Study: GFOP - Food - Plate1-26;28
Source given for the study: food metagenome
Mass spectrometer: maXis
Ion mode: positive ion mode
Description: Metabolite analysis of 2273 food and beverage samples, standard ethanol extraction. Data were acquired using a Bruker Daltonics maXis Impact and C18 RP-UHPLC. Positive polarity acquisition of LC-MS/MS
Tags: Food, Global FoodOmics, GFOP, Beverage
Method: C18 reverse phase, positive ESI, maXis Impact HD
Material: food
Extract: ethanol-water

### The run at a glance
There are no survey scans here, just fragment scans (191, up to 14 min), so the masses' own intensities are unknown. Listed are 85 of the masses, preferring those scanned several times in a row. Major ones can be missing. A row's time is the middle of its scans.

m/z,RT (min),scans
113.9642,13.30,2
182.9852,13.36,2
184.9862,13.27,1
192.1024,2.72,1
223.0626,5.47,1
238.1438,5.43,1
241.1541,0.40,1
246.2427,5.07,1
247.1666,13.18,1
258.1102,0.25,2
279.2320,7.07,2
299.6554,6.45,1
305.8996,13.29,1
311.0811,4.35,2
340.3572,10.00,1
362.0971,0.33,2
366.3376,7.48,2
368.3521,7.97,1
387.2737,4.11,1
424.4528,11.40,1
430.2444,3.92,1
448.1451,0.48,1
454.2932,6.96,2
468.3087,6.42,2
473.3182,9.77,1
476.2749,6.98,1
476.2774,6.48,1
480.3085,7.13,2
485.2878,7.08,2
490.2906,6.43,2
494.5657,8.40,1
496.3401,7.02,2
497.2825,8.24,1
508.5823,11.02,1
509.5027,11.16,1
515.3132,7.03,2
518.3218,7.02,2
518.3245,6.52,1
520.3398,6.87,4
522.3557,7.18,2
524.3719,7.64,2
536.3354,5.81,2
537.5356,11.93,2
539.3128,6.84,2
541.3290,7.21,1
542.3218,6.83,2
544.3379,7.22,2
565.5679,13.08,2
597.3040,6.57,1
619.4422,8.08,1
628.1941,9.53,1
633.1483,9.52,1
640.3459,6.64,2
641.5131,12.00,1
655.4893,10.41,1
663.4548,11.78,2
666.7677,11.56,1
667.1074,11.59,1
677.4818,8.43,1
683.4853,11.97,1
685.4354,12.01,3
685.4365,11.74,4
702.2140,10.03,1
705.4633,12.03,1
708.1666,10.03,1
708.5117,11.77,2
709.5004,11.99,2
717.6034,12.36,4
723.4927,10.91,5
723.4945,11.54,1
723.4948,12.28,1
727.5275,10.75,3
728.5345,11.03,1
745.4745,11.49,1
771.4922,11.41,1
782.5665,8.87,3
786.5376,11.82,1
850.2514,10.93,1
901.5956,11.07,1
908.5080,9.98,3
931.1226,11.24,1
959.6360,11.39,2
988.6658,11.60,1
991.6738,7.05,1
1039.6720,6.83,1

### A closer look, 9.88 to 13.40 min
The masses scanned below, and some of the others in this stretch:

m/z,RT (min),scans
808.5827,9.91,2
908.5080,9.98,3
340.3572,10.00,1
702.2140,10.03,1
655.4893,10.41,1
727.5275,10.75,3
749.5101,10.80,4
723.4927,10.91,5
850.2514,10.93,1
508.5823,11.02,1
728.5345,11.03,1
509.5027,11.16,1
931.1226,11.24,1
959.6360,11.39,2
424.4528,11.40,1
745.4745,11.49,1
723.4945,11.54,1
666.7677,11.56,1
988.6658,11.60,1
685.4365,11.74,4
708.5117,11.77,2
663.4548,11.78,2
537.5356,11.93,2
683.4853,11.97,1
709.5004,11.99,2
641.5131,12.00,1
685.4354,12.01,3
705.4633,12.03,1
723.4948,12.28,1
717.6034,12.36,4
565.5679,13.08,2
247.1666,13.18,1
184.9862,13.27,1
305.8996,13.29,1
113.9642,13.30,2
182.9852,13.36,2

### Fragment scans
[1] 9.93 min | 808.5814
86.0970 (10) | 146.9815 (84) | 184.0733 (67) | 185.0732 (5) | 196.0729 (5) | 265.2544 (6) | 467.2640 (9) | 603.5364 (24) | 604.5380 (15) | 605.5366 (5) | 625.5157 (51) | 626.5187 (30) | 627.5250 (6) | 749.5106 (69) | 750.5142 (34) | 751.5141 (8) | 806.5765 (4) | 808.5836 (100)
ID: Tentative composition C44H84NNaO8P+. Estimated probability 0.86. Likely class: Glycerophospholipids. This scan alone may not settle the call.
Peak assignments: m/z 86.0970 C5H12N+; m/z 146.9815 C2H5NaO4P+; m/z 265.2544 C18H33O+; m/z 749.5106 C41H75NaO8P+ (loss of C3H9N)

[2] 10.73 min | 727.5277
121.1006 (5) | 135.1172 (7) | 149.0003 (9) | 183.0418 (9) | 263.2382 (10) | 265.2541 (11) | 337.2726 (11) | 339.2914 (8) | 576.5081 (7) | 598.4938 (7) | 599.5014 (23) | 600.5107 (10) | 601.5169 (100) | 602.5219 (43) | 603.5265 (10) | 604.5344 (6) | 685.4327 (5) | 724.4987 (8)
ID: The ion is C41H76O8P+.

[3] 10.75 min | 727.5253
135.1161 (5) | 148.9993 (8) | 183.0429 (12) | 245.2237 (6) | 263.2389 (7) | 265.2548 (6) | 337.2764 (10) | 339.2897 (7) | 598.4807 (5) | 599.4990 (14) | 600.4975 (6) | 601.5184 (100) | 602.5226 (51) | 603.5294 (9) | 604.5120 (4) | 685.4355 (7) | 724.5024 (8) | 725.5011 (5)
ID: The ion is C41H76O8P+.

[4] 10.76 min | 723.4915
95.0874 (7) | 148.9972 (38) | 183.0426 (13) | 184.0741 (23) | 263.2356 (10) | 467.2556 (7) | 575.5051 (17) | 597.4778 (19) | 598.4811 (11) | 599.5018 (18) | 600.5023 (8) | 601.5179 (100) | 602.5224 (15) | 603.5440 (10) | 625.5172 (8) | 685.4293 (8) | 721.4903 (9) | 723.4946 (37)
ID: C39H73NaO8P+; most likely C39H73O8P as [M+Na]+. No structure assigned. Estimated probability 0.80. Likely class: Glycerophospholipids.
Peak assignments: m/z 148.9972 C2H7NaO4P+; m/z 263.2356 C16H32NaO+; m/z 467.2556 C23H41NaO6P+; m/z 599.5018 C37H68NaO4+ (loss of C2H5O4P); m/z 601.5179 C37H70NaO4+ (loss of C2H3O4P)

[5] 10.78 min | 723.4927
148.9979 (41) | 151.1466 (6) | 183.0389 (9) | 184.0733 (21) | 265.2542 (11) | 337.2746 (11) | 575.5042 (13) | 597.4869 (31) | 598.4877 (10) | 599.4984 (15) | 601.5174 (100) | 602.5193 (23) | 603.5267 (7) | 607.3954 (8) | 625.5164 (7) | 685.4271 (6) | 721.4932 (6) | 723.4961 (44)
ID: C39H73NaO8P+; most likely C39H73O8P as [M+Na]+. No structure assigned. Estimated probability 0.79.
Peak assignments: m/z 148.9979 C2H7NaO4P+; m/z 265.2542 C18H33O+; m/z 337.2746 C21H37O3+; m/z 601.5174 C37H70NaO4+ (loss of C2H3O4P)

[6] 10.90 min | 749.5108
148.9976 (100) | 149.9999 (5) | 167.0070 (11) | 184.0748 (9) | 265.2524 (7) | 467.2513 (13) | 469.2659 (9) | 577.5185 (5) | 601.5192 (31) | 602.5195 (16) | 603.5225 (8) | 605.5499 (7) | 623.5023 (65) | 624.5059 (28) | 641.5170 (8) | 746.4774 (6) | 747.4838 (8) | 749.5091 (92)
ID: C41H75NaO8P+; most likely C41H75O8P as [M+Na]+. No structure assigned. Estimated probability 0.93.
Peak assignments: m/z 148.9976 C2H7NaO4P+; m/z 577.5185 C35H70NaO4+ (loss of C6H5O4P); m/z 601.5192 C37H70NaO4+ (loss of C4H5O4P); m/z 641.5170 C41H69O5+; m/z 749.5091 C41H75NaO8P+ (precursor)

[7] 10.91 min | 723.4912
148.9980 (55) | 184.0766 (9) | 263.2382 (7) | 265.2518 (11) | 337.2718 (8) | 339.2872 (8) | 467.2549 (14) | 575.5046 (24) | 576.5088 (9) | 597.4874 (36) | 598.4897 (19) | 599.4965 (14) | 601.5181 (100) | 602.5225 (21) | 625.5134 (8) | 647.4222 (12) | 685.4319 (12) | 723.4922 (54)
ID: C39H73NaO8P+; most likely C39H73O8P as [M+Na]+. No structure assigned. Estimated probability 0.82. Likely class: Glycerophospholipids.
Peak assignments: m/z 148.9980 C2H7NaO4P+; m/z 263.2382 C18H31O+; m/z 265.2518 C16H34NaO+; m/z 337.2718 C19H38NaO3+; m/z 467.2549 C23H41NaO6P+; m/z 601.5181 C37H70NaO4+ (loss of C2H3O4P); m/z 723.4922 C39H73NaO8P+ (precursor)

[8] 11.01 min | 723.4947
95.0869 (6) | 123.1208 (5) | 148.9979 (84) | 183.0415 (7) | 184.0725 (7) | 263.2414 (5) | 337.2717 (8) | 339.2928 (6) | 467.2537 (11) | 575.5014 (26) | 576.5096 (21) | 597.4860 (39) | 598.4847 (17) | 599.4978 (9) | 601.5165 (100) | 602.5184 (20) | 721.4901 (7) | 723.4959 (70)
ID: Tentative composition C39H73NaO8P+.

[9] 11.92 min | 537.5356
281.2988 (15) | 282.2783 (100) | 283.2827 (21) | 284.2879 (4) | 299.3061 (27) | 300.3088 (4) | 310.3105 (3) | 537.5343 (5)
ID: The ion is C34H69N2O2+. This scan alone may not settle the call.

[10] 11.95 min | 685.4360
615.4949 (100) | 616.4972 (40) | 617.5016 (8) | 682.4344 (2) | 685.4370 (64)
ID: The ion is C42H63NaO4P+. This ion alone may not settle the call. Some main peaks are unassigned, so the spectrum may be mixed.

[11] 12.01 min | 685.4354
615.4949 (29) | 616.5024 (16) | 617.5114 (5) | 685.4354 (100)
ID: Tentative composition C42H63NaO4P+. This ion alone may not settle the call.

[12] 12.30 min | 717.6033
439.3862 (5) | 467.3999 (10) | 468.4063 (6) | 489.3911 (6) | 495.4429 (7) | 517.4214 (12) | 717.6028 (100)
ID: The ion is C43H82NaO6+.

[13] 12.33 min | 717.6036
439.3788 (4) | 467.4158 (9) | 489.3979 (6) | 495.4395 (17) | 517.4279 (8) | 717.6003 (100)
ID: Tentative composition C43H82NaO6+.

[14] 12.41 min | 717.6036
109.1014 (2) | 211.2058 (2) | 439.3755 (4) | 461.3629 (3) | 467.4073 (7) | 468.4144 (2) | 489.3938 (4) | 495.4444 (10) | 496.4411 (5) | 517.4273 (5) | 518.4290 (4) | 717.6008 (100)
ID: The ion is C43H82NaO6+.

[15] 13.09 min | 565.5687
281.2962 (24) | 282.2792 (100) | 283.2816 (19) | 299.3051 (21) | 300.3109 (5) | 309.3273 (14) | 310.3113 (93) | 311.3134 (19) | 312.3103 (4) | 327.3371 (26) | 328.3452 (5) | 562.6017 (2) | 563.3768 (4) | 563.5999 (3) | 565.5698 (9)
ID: The ion is C36H73N2O2+.

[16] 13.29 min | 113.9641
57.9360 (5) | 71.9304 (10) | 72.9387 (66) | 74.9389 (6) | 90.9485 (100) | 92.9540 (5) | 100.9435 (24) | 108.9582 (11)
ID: Reads as inorganic or metal-containing ion. Estimated probability 0.80.

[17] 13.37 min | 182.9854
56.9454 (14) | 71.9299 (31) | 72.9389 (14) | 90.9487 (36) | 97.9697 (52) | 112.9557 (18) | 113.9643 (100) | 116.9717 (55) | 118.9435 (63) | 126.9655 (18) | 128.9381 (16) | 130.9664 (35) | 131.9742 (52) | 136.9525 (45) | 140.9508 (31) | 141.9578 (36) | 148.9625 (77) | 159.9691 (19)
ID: Reads as inorganic or metal-containing ion. Estimated probability 0.80.

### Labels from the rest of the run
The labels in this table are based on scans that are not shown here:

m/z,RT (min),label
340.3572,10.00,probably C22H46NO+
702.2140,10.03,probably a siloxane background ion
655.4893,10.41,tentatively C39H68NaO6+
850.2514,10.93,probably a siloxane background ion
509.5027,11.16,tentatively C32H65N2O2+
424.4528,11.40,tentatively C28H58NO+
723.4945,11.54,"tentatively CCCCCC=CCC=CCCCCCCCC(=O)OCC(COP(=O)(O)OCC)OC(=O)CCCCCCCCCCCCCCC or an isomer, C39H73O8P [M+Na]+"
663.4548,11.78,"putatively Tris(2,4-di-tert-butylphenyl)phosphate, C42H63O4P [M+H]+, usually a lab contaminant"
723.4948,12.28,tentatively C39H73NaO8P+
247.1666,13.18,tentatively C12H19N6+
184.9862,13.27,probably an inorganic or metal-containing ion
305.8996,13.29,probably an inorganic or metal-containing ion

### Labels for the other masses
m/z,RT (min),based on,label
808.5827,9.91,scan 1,tentatively C44H84NNaO8P+
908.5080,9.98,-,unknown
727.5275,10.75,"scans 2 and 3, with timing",probably [M+H]+ of the molecule that gives 749.5101 (C41H75O8P)
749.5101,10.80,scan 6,probably C41H75O8P [M+Na]+
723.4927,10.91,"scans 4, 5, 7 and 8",probably C39H73O8P [M+Na]+
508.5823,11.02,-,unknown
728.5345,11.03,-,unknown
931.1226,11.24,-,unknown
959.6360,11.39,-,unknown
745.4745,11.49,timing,probably [M+2Na-H]+ of the molecule that gives 723.4945 (C39H73O8P)
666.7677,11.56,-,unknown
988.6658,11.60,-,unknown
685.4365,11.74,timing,"probably [M+Na]+ of the molecule that gives 663.4548 (putatively Tris(2,4-di-tert-butylphenyl)phosphate), usually a lab contaminant"
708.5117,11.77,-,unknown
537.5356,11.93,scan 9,probably C34H69N2O2+
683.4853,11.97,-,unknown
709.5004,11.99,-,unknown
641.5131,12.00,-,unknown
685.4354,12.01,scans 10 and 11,probably C42H63NaO4P+ (the spectrum may be mixed)
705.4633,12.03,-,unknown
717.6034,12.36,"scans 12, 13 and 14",probably C43H82NaO6+
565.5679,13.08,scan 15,probably C36H73N2O2+
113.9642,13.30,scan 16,probably an inorganic or metal-containing ion
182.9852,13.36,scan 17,probably an inorganic or metal-containing ion

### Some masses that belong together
- At 10.80 min, 2 masses probably come from one molecule, C41H75O8P: 749.5101 [M+Na]+ and 727.5275 [M+H]+.
- At 11.54 min, 2 masses probably come from one molecule, tentatively CCCCCC=CCC=CCCCCCCCC(=O)OCC(COP(=O)(O)OCC)OC(=O)CCCCCCCCCCCCCCC or an isomer (C39H73O8P): 723.4945 [M+Na]+ and 745.4745 [M+2Na-H]+.
- At 11.78 min, 2 masses probably come from one molecule, putatively Tris(2,4-di-tert-butylphenyl)phosphate (C42H63O4P), usually a lab contaminant: 663.4548 [M+H]+ and 685.4365 [M+Na]+.